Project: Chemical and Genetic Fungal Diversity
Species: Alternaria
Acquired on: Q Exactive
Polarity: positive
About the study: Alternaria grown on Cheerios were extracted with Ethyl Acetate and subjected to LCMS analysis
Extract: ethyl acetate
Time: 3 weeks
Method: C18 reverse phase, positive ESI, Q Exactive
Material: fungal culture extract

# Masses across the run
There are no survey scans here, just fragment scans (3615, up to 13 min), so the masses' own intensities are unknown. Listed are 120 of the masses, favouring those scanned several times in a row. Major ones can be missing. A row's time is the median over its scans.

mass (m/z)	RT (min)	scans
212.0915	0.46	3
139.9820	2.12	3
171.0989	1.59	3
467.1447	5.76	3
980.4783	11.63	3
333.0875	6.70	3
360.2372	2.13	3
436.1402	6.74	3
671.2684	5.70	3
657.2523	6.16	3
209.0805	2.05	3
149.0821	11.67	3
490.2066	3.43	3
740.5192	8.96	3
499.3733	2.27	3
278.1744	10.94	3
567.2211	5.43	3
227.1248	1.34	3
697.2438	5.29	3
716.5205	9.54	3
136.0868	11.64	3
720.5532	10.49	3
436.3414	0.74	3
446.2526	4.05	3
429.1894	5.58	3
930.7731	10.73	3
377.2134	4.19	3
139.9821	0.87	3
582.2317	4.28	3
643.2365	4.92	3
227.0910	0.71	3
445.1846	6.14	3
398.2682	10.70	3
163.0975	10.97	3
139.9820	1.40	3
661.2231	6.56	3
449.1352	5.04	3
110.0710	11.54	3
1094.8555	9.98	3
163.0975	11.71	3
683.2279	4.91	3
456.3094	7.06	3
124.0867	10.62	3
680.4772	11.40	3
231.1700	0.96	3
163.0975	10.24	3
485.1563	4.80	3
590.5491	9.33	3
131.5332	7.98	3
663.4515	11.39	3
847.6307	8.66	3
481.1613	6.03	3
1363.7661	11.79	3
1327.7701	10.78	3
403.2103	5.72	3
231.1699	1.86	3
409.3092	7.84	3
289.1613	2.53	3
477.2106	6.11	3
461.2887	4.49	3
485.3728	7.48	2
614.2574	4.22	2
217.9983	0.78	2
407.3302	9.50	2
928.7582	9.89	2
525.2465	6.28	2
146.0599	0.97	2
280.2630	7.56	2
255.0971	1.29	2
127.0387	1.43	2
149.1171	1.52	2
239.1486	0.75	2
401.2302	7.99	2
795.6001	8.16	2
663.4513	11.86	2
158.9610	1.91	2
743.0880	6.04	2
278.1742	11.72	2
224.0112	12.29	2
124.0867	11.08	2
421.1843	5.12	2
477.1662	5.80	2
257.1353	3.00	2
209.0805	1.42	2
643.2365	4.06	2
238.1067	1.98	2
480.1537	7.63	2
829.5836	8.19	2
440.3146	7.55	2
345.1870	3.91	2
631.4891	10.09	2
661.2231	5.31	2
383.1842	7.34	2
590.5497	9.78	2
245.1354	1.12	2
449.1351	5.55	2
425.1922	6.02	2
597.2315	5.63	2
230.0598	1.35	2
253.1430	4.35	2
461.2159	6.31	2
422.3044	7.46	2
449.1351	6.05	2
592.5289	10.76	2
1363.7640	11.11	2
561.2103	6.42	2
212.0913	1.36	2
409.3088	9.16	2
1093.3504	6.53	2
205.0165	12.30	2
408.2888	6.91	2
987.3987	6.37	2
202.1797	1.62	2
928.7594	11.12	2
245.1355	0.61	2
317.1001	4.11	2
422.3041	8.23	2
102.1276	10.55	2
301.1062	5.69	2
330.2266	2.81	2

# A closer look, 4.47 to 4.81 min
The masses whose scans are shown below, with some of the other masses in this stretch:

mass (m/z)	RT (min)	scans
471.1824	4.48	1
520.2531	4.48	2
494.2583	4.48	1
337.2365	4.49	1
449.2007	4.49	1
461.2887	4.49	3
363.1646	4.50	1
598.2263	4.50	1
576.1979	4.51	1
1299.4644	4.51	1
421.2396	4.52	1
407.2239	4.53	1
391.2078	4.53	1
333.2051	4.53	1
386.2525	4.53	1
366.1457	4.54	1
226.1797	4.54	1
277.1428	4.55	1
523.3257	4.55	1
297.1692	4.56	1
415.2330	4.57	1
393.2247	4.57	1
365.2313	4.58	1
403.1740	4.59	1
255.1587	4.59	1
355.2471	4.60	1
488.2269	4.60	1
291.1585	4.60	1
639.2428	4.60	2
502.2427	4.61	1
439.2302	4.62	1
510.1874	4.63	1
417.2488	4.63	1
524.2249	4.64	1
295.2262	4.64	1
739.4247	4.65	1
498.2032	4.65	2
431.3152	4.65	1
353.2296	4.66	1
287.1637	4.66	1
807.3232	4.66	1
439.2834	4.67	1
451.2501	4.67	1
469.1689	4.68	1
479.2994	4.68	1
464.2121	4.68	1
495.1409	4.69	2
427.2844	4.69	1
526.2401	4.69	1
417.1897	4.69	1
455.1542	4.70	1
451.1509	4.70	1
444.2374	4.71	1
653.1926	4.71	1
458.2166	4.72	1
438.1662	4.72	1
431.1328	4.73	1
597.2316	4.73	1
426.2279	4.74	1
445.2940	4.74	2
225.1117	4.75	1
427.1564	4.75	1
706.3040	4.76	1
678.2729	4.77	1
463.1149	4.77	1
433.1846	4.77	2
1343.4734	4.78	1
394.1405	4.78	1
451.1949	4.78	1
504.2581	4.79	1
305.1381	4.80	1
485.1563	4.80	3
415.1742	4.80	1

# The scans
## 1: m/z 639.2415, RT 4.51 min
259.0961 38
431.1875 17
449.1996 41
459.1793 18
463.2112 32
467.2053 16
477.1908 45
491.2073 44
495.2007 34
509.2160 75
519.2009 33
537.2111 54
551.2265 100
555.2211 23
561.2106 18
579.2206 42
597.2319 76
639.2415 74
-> Tentatively CC(=O)OC1(C)C(=O)C2=COC3(C=C2C(=C2C(=O)C(C)(OC(C)=O)C(=O)C4=COC5(CCCC(C)O5)CC42)C1=O)CCCC(C)O3 or a related isomer (C34H38O12, [M+H]+).
Peak formulas, by exact mass:
- 259.0961: C15H15O4+
- 459.1793: C28H27O6+
- 463.2112: C28H31O6+
- 467.2053: C27H31O7+
- 477.1908: C28H29O7+
- 491.2073: C29H31O7+
- 495.2007: C28H31O8+
- 509.2160: C29H33O8+
- 519.2009: C30H31O8+
- 537.2111: C30H33O9+
- 551.2265: C31H35O9+
- 555.2211: C30H35O10+
- 561.2106: C32H33O9+
- 579.2206: C32H35O10+
- 597.2319: C32H37O11+
- 639.2415: C34H39O12+ (precursor)
Possible structures for C34H38O12 [M+H]+ (probability):
- CC(=O)OC1(C)C(=O)C2=COC3(C=C2C(=C2C(=O)C(C)(OC(C)=O)C(=O)C4=COC5(CCCC(C)O5)CC42)C1=O)CCCC(C)O3, p=0.36
- Cochliodone H, CC(=O)OC1(C)C(=O)C2=COC(CCCC(C)O)=CC2=C(C2=C3CC4(CCCC(C)O4)OC=C3C(=O)C(C)(OC(C)=O)C2=O)C1=O, p=0.05
- Cochliodone E, CC(=O)OC1(C)C(=O)C2=COC(CCCC(C)O)=CC2=C(C2=C3C=C(CCCC(C)O)OC=C3C(=O)C(C)(OC(C)=O)C2=O)C1=O, p=0.03
- not listed, p=0.56

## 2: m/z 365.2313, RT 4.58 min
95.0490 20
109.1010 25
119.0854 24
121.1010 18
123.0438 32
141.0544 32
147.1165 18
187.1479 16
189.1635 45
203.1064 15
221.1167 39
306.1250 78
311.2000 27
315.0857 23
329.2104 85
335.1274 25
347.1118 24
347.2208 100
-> Ion C21H33O5+, likely [M+H]+ of C21H32O5; structure open.
Peak formulas, by exact mass:
- 95.0490: C6H7O+
- 109.1010: C8H13+
- 119.0854: C9H11+
- 121.1010: C9H13+
- 123.0438: C7H7O2+
- 141.0544: C7H9O3+
- 147.1165: C11H15+
- 187.1479: C14H19+
- 189.1635: C14H21+
- 203.1064: C13H15O2+
- 221.1167: C13H17O3+
- 311.2000: C21H27O2+
- 329.2104: C21H29O3+
- 347.2208: C21H31O4+

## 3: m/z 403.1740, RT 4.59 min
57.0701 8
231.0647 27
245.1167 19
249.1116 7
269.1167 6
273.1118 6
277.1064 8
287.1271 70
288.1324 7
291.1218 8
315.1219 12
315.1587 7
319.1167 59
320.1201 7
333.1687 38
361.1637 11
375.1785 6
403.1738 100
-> Ion C22H27O7+, likely [M+H]+ of C22H26O7; structure open.
Peak formulas, by exact mass:
- 57.0701: C4H9+
- 231.0647: C13H11O4+
- 245.1167: C15H17O3+
- 249.1116: C14H17O4+
- 269.1167: C17H17O3+
- 273.1118: C16H17O4+
- 277.1064: C15H17O5+
- 287.1271: C17H19O4+
- 291.1218: C16H19O5+
- 315.1219: C18H19O5+
- 315.1587: C19H23O4+
- 319.1167: C17H19O6+
- 333.1687: C19H25O5+
- 361.1637: C20H25O6+
- 375.1785: C21H27O6+
- 403.1738: C22H27O7+ (precursor)

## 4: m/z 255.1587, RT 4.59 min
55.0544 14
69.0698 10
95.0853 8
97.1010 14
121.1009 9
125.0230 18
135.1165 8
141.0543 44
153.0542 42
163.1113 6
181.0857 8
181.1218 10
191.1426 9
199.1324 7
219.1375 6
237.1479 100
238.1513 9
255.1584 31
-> Ion C14H23O4+, likely [M+H]+ of C14H22O4; structure open.
Peak formulas, by exact mass:
- 55.0544: C4H7+
- 69.0698: C5H9+
- 95.0853: C7H11+
- 97.1010: C7H13+
- 121.1009: C9H13+
- 125.0230: C6H5O3+
- 135.1165: C10H15+
- 141.0543: C7H9O3+
- 153.0542: C8H9O3+
- 163.1113: C11H15O+
- 181.0857: C10H13O3+
- 181.1218: C11H17O2+
- 191.1426: C13H19O+
- 199.1324: C11H19O3+
- 219.1375: C14H19O2+
- 237.1479: C14H21O3+
- 255.1584: C14H23O4+ (precursor)

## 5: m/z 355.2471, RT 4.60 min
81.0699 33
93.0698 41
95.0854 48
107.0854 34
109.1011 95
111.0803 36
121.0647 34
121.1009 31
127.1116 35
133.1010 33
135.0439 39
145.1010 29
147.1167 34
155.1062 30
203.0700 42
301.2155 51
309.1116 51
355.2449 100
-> Mass differences fit 3 H2O to 301.2155. Low-mass fragments fit 155.1062 C9H15O2+, 147.1167 C11H15+, 145.1010 C11H13+, 133.1010 C10H13+, 127.1116 C8H15O+, 121.1009 C9H13+, 121.0647 C8H9O+, 111.0803 C7H11O+, 109.1011 C8H13+, 107.0854 C8H11+, 95.0854 C7H11+, 93.0698 C7H9+, 81.0699 C6H9+.

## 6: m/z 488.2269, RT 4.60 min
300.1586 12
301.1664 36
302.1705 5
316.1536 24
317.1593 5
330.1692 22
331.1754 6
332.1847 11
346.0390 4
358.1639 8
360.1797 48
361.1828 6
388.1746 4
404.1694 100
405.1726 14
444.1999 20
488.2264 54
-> Ion C26H34NO8+; neutral C26H33NO8, RDBE 11; structure open.
Peak formulas, by exact mass:
- 300.1586: C18H22NO3+
- 301.1664: C18H23NO3+•
- 316.1536: C18H22NO4+
- 330.1692: C19H24NO4+
- 332.1847: C19H26NO4+
- 358.1639: C20H24NO5+
- 360.1797: C20H26NO5+
- 388.1746: C21H26NO6+
- 404.1694: C21H26NO7+
- 444.1999: C24H30NO7+
- 488.2264: C26H34NO8+ (precursor)

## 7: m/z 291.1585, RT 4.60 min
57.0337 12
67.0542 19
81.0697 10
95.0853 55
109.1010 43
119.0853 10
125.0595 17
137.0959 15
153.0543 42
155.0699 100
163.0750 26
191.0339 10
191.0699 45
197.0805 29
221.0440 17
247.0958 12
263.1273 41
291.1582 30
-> Composition C17H23O4+; not identified further.
Peak formulas, by exact mass:
- 57.0337: C3H5O+
- 67.0542: C5H7+
- 81.0697: C6H9+
- 95.0853: C7H11+
- 109.1010: C8H13+
- 119.0853: C9H11+
- 125.0595: C7H9O2+
- 137.0959: C9H13O+
- 153.0543: C8H9O3+
- 155.0699: C8H11O3+
- 163.0750: C10H11O2+
- 191.0339: C10H7O4+
- 191.0699: C11H11O3+
- 197.0805: C10H13O4+
- 247.0958: C14H15O4+
- 263.1273: C15H19O4+
- 291.1582: C17H23O4+ (precursor)

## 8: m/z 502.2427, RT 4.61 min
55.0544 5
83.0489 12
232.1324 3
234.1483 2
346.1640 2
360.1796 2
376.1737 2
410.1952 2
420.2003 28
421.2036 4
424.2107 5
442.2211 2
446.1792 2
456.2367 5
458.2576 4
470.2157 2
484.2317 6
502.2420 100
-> Composition C27H36NO8+; not identified further.
Peak formulas, by exact mass:
- 55.0544: C4H7+
- 83.0489: C5H7O+
- 232.1324: C14H18NO2+
- 234.1483: C14H20NO2+
- 346.1640: C19H24NO5+
- 360.1796: C20H26NO5+
- 376.1737: C20H26NO6+
- 410.1952: C24H28NO5+
- 420.2003: C22H30NO7+
- 424.2107: C25H30NO5+
- 442.2211: C25H32NO6+
- 446.1792: C23H28NO8+
- 456.2367: C26H34NO6+
- 470.2157: C26H32NO7+
- 484.2317: C27H34NO7+
- 502.2420: C27H36NO8+ (precursor)

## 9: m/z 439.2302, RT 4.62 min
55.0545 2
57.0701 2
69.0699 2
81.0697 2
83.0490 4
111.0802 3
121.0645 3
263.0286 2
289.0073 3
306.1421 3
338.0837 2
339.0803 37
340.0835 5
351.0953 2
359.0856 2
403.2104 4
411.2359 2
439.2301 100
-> Mass differences fit 2 H2O to 403.2104. Low-mass fragments fit 121.0645 C8H9O+, 111.0802 C7H11O+, 83.0490 C5H7O+, 69.0699 C5H9+, 55.0545 C4H7+.

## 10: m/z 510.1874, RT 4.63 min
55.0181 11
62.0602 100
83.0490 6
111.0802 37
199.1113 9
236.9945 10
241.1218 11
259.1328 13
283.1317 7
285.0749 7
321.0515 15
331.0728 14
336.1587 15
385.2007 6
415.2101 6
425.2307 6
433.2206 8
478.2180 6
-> Low-mass fragments fit 111.0802 C7H11O+, 83.0490 C5H7O+, 62.0602 C2H8NO+, 55.0181 C3H3O+. Ranked ion formulas (unconfirmed): C24H33NO9P+, score 0.31.

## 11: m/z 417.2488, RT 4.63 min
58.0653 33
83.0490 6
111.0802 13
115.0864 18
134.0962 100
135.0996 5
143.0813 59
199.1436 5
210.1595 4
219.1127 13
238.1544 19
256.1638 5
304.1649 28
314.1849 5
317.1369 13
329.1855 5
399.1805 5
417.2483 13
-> Ion C22H33N4O4+, likely [M+H]+ of C22H32N4O4; structure open. Likely class: Carboxylic acids and derivatives.
Peak formulas, by exact mass:
- 58.0653: C3H8N+
- 83.0490: C5H7O+
- 111.0802: C7H11O+
- 115.0864: C5H11N2O+
- 134.0962: C9H12N+
- 143.0813: C6H11N2O2+
- 199.1436: C10H19N2O2+
- 210.1595: C11H20N3O+
- 219.1127: C12H15N2O2+
- 238.1544: C12H20N3O2+
- 304.1649: C16H22N3O3+
- 314.1849: C18H24N3O2+
- 317.1369: C16H19N3O4+•
- 329.1855: C19H25N2O3+
- 417.2483: C22H33N4O4+ (precursor)
Possible structures for C22H32N4O4 [M+H]+ (probability):
- CC(C)CC1N=C(O)C(C)N(C)C(=O)CN=C(O)C(Cc2ccccc2)N(C)C1=O, p=0.14
- CC(C)CC1NC(=O)C(Cc2ccccc2)N(C)C(=O)CNC(=O)C(C)N(C)C1=O (in silico), p=0.03
- not listed, p=0.83

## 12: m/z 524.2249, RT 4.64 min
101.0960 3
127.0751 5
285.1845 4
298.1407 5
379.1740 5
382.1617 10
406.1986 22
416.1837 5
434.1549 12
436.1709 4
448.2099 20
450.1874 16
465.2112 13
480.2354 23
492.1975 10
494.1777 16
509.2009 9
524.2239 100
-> Ion formula probably C27H35NNaO8+.
Peak formulas, by exact mass:
- 101.0960: C6H13O+
- 127.0751: C7H11O2+
- 285.1845: C19H25O2+
- 298.1407: C16H21NNaO3+
- 379.1740: C20H27O7+
- 382.1617: C20H25NNaO5+
- 406.1986: C23H29NNaO4+
- 434.1549: C23H25NNaO6+
- 436.1709: C23H27NNaO6+
- 450.1874: C24H29NNaO6+
- 465.2112: C25H32NNaO6+•
- 480.2354: C26H35NNaO6+
- 492.1975: C26H31NNaO7+
- 494.1777: C25H29NNaO8+
- 509.2009: C26H32NNaO8+•
- 524.2239: C27H35NNaO8+ (precursor)
Possible structures for C27H35NO8 [M+Na]+ (probability):
- Sedecamycin, CC(=O)OC1C=CC(C)=CCC(O)C=CC(C)=CC(NC(=O)C(C)=O)C2(C)C(=O)OC(C1)C(C)C2=O, p=0.20
- not listed, p=0.80

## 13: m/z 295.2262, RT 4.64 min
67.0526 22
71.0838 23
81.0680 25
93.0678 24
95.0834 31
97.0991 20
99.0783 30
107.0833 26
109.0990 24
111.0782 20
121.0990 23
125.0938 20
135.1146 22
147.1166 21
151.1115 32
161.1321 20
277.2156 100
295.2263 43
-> Composition C18H31O3+; not identified further. Much of the strong signal is not assigned to this ion.

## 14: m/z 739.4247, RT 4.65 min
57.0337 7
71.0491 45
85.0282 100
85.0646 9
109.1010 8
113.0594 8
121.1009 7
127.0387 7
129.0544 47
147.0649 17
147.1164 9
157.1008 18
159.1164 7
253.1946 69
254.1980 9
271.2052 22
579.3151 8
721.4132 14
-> Tentatively CC1OC(OC2C(OC3CCC4(C)C(=CCC5C4CCC4(C)C5CC5OC6(CCC(CO)CO6)C(C)C54)C3)OC(CO)C(O)C2O)C(O)C(O)C1O or a related isomer (C39H62O13, [M+H]+). Likely class: Steroids and steroid derivatives.
Peak formulas, by exact mass:
- 57.0337: C3H5O+
- 71.0491: C4H7O+
- 85.0282: C4H5O2+
- 85.0646: C5H9O+
- 109.1010: C8H13+
- 113.0594: C6H9O2+
- 121.1009: C9H13+
- 127.0387: C6H7O3+
- 129.0544: C6H9O3+
- 147.0649: C6H11O4+
- 147.1164: C11H15+
- 157.1008: C12H13+
- 159.1164: C12H15+
- 253.1946: C19H25+
- 271.2052: C19H27O+
- 579.3151: C31H47O10+
- 721.4132: C39H61O12+

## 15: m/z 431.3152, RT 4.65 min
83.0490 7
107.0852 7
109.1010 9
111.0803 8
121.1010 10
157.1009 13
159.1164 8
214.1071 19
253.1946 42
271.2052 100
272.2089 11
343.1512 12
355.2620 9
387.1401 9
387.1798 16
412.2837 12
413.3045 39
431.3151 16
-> Composition C27H43O4+; not identified further. Likely class: Steroids and steroid derivatives.
Peak formulas, by exact mass:
- 83.0490: C5H7O+
- 107.0852: C8H11+
- 109.1010: C8H13+
- 111.0803: C7H11O+
- 121.1010: C9H13+
- 157.1009: C12H13+
- 159.1164: C12H15+
- 253.1946: C19H25+
- 271.2052: C19H27O+
- 355.2620: C24H35O2+
- 413.3045: C27H41O3+
- 431.3151: C27H43O4+ (precursor)

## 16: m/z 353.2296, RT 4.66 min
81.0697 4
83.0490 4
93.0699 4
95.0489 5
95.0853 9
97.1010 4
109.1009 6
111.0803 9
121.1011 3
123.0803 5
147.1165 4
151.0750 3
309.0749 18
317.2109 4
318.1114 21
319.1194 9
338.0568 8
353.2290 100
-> Low-mass fragments fit 147.1165 C11H15+, 123.0803 C8H11O+, 121.1011 C9H13+, 111.0803 C7H11O+, 109.1009 C8H13+, 97.1010 C7H13+, 95.0853 C7H11+, 95.0489 C6H7O+, 93.0699 C7H9+, 83.0490 C5H7O+, 81.0697 C6H9+.

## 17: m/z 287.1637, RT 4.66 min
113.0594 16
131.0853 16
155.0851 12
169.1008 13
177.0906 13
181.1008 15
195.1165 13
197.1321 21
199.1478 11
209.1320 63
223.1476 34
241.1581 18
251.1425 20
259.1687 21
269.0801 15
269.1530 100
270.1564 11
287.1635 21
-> Composition C18H23O3+; not identified further.
Peak formulas, by exact mass:
- 113.0594: C6H9O2+
- 131.0853: C10H11+
- 155.0851: C12H11+
- 169.1008: C13H13+
- 177.0906: C11H13O2+
- 181.1008: C14H13+
- 195.1165: C15H15+
- 197.1321: C15H17+
- 199.1478: C15H19+
- 209.1320: C16H17+
- 223.1476: C17H19+
- 241.1581: C17H21O+
- 251.1425: C18H19O+
- 259.1687: C17H23O2+
- 269.1530: C18H21O2+
- 287.1635: C18H23O3+ (precursor)

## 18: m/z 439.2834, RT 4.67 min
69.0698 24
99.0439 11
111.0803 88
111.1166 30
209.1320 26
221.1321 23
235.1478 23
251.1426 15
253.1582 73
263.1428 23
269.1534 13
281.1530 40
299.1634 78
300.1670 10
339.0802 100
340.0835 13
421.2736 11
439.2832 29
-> Ion formula probably C28H39O4+.
Peak formulas, by exact mass:
- 69.0698: C5H9+
- 99.0439: C5H7O2+
- 111.0803: C7H11O+
- 111.1166: C8H15+
- 209.1320: C16H17+
- 221.1321: C17H17+
- 235.1478: C18H19+
- 251.1426: C18H19O+
- 253.1582: C18H21O+
- 263.1428: C19H19O+
- 269.1534: C18H21O2+
- 281.1530: C19H21O2+
- 299.1634: C19H23O3+
- 421.2736: C28H37O3+
- 439.2832: C28H39O4+ (precursor)

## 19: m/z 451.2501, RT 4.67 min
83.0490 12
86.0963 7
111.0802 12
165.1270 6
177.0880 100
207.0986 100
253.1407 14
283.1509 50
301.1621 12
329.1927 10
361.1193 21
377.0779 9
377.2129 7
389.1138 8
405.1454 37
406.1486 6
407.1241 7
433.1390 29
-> Low-mass fragments fit 165.1270 C11H17O+, 111.0802 C7H11O+, 86.0963 C5H12N+, 83.0490 C5H7O+.

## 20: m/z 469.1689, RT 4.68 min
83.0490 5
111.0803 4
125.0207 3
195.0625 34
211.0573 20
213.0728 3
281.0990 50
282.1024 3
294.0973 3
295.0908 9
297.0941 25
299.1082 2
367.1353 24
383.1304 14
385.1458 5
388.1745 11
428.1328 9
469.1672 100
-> Ion formula probably C20H30NaO11+.
Peak formulas, by exact mass:
- 83.0490: C5H7O+
- 111.0803: C7H11O+
- 125.0207: C4H6NaO3+
- 195.0625: C8H12NaO4+
- 211.0573: C8H12NaO5+
- 213.0728: C8H14NaO5+
- 281.0990: C12H18NaO6+
- 297.0941: C12H18NaO7+
- 299.1082: C12H20NaO7+
- 367.1353: C16H24NaO8+
- 383.1304: C16H24NaO9+
- 385.1458: C16H26NaO9+
- 469.1672: C20H30NaO11+ (precursor)

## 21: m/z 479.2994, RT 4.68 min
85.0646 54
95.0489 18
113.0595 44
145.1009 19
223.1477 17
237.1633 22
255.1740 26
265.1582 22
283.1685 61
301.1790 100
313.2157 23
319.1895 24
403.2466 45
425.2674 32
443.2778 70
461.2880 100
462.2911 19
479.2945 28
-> Precursor ion composition C27H43O7+; no structure assigned.
Peak formulas, by exact mass:
- 85.0646: C5H9O+
- 95.0489: C6H7O+
- 113.0595: C6H9O2+
- 145.1009: C11H13+
- 223.1477: C17H19+
- 237.1633: C18H21+
- 255.1740: C18H23O+
- 301.1790: C19H25O3+
- 313.2157: C21H29O2+
- 319.1895: C19H27O4+
- 403.2466: C24H35O5+
- 425.2674: C27H37O4+
- 443.2778: C27H39O5+
- 461.2880: C27H41O6+
- 479.2945: C27H43O7+ (precursor)

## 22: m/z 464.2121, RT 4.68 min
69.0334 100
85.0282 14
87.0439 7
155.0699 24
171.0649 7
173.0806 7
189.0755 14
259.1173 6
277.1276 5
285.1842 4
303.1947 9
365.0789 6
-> Ranked ion formulas (unconfirmed): C20H34NO11+, score 0.76. The first would be C20H30O11 as [M+NH4]+. Assuming C20H34NO11+: peaks explained: 303.1947 C19H27O3+, 285.1842 C19H25O2+, 277.1276 C12H21O7+, 259.1173 C12H19O6+, 189.0755 C8H13O5+, 173.0806 C8H13O4+, 171.0649 C8H11O4+, 155.0699 C8H11O3+, 87.0439 C4H7O2+, 85.0282 C4H5O2+, 69.0334 C4H5O+.

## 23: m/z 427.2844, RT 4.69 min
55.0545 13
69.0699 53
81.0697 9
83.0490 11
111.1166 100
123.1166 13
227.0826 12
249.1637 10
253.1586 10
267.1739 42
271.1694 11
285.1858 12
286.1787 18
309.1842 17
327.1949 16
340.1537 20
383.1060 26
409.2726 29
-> Ranked ion formulas (unconfirmed): C27H39O4+, score 0.77. Assuming C27H39O4+: assigned product ions: 409.2726 C27H37O3+, 327.1949 C21H27O3+, 309.1842 C21H25O2+, 271.1694 C18H23O2+, 267.1739 C19H23O+, 253.1586 C18H21O+, 249.1637 C19H21+, 123.1166 C9H15+, 111.1166 C8H15+, 83.0490 C5H7O+, 81.0697 C6H9+, 69.0699 C5H9+, 55.0545 C4H7+.

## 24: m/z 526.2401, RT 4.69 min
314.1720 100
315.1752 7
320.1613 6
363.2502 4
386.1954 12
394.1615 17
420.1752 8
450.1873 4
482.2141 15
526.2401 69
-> Ion C27H37NNaO8+, likely [M+Na]+ of C27H37NO8; structure open.
Peak formulas, by exact mass:
- 314.1720: C17H25NNaO3+
- 320.1613: C19H23NNaO2+
- 386.1954: C22H28NO5+
- 394.1615: C21H25NNaO5+
- 450.1873: C24H29NNaO6+
- 482.2141: C25H33NNaO7+
- 526.2401: C27H37NNaO8+ (precursor)

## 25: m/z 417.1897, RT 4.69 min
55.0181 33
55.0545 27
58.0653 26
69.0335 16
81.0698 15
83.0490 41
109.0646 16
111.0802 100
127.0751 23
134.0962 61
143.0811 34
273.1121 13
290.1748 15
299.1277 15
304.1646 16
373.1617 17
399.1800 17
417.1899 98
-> Ion C23H29O7+, likely [M+H]+ of C23H28O7; structure open.
Peak formulas, by exact mass:
- 55.0181: C3H3O+
- 55.0545: C4H7+
- 69.0335: C4H5O+
- 81.0698: C6H9+
- 83.0490: C5H7O+
- 109.0646: C7H9O+
- 111.0802: C7H11O+
- 127.0751: C7H11O2+
- 273.1121: C16H17O4+
- 299.1277: C18H19O4+
- 399.1800: C23H27O6+
- 417.1899: C23H29O7+ (precursor)

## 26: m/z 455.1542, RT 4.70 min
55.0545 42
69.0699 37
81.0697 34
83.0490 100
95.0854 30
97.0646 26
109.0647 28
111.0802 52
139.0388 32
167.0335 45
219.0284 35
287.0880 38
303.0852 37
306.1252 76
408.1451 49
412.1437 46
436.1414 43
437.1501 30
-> Ranked ion formulas (unconfirmed): C21H27O11+, score 0.54. The first would be C21H26O11 as [M+H]+. Assuming C21H27O11+: assigned product ions: 303.0852 C16H15O6+, 219.0284 C11H7O5+, 167.0335 C8H7O4+, 139.0388 C7H7O3+, 111.0802 C7H11O+, 109.0647 C7H9O+, 97.0646 C6H9O+, 95.0854 C7H11+, 83.0490 C5H7O+, 81.0697 C6H9+, 69.0699 C5H9+, 55.0545 C4H7+.

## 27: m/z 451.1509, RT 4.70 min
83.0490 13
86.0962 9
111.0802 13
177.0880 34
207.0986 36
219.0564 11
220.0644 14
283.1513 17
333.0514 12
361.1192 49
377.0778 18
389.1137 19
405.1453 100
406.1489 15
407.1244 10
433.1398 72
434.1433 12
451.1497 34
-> Ion C23H28ClO7+, likely [M+H]+ of C23H27ClO7; structure open.
Peak formulas, by exact mass:
- 83.0490: C5H7O+
- 111.0802: C7H11O+
- 219.0564: C13H12ClO+
- 220.0644: C13H13ClO+•
- 333.0514: C17H14ClO5+
- 361.1192: C20H22ClO4+
- 377.0778: C19H18ClO6+
- 389.1137: C21H22ClO5+
- 405.1453: C22H26ClO5+
- 407.1244: C21H24ClO6+
- 433.1398: C23H26ClO6+
- 451.1497: C23H28ClO7+ (precursor)

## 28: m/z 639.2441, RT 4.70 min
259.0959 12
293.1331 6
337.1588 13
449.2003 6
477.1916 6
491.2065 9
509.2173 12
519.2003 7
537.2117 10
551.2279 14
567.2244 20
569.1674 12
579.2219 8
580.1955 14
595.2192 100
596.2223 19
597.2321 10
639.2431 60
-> Ion formula probably C34H39O12+. This scan alone may not settle the call.

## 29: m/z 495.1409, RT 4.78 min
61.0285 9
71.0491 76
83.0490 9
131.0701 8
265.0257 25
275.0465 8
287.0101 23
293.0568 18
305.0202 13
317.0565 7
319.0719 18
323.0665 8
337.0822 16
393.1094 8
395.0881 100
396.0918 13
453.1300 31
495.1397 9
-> Mass differences fit C2H2O to 453.1300. Low-mass fragments fit 131.0701 C6H11O3+, 83.0490 C5H7O+, 71.0491 C4H7O+, 61.0285 C2H5O2+.

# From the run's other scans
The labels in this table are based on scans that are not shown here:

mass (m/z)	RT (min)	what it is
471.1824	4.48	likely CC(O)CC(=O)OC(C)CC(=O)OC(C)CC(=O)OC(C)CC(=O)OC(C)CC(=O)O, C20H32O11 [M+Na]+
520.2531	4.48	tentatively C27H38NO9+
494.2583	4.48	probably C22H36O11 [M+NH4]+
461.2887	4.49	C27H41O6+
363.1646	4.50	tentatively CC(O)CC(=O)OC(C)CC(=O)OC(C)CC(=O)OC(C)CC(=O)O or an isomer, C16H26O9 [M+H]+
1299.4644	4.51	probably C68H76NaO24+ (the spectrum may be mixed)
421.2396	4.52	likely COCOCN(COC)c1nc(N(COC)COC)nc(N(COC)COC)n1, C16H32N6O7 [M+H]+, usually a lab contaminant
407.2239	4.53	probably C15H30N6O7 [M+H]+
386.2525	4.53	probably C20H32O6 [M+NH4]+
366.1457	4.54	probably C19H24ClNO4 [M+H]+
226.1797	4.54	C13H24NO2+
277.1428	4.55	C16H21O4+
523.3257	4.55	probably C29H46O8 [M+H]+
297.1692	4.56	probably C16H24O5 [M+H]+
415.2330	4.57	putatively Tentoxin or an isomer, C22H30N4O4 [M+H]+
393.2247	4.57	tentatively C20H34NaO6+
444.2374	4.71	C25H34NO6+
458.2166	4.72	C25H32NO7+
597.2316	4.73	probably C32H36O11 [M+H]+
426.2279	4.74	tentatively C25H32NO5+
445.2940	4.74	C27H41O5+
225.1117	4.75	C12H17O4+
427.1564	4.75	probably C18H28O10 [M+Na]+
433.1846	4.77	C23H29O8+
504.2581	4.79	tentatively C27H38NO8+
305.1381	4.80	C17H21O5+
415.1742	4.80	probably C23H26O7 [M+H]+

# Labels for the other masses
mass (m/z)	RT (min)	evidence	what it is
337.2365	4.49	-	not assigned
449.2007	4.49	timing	probably [M+H]+ of the molecule that gives 471.1824 (C20H32O11)
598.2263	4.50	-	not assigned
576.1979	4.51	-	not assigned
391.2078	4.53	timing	probably [M+Na]+ of the molecule that gives 386.2525 (C20H32O6)
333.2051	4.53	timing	probably [M+H-2H2O]+ of the molecule that gives 386.2525 (C20H32O6)
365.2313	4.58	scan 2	probably C21H32O5 [M+H]+
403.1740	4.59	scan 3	probably C22H26O7 [M+H]+
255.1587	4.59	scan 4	probably C14H22O4 [M+H]+
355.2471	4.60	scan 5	not assigned
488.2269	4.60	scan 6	C26H34NO8+
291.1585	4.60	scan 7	C17H23O4+
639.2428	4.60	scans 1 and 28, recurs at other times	tentatively CC(=O)OC1(C)C(=O)C2=COC3(C=C2C(=C2C(=O)C(C)(OC(C)=O)C(=O)C4=COC5(CCCC(C)O5)CC42)C1=O)CCCC(C)O3 or an isomer, C34H38O12 [M+H]+ (perhaps background, or a peak's tail)
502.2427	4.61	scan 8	C27H36NO8+
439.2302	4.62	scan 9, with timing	probably [M+Na]+ of the molecule that gives 417.2488 (C22H32N4O4)
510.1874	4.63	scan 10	not assigned
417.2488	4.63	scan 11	probably C22H32N4O4 [M+H]+
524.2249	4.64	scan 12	tentatively C27H35NNaO8+
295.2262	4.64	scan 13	probably C18H31O3+ (the spectrum may be mixed)
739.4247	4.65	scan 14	tentatively CC1OC(OC2C(OC3CCC4(C)C(=CCC5C4CCC4(C)C5CC5OC6(CCC(CO)CO6)C(C)C54)C3)OC(CO)C(O)C2O)C(O)C(O)C1O or an isomer, C39H62O13 [M+H]+
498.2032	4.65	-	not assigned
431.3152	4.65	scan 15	C27H43O4+
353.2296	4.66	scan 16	not assigned
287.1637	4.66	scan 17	C18H23O3+
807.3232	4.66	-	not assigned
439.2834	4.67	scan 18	tentatively C28H39O4+
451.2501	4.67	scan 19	not assigned
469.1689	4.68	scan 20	tentatively C20H30NaO11+
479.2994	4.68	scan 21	C27H43O7+
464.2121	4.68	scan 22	not assigned
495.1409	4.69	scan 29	not assigned
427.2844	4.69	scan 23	not assigned
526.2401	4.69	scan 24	probably C27H37NO8 [M+Na]+
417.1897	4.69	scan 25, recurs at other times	probably C23H28O7 [M+H]+ (perhaps background, or a peak's tail)
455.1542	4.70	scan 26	not assigned
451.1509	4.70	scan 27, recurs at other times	probably C23H27ClO7 [M+H]+ (perhaps background, or a peak's tail)
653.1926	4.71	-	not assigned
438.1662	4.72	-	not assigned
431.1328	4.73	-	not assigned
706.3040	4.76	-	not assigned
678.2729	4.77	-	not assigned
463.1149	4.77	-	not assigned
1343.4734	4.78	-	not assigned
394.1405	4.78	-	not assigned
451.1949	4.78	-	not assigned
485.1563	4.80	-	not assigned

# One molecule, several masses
- At 4.48 min, 2 masses probably come from one molecule, likely CC(O)CC(=O)OC(C)CC(=O)OC(C)CC(=O)OC(C)CC(=O)OC(C)CC(=O)O (C20H32O11): 471.1824 [M+Na]+ and 449.2007 [M+H]+.
- At 4.53 min, 3 masses probably come from one molecule, C20H32O6: 386.2525 [M+NH4]+, 391.2078 [M+Na]+ and 333.2051 [M+H-2H2O]+.
- At 4.63 min, 2 masses probably come from one molecule, C22H32N4O4: 417.2488 [M+H]+ and 439.2302 [M+Na]+.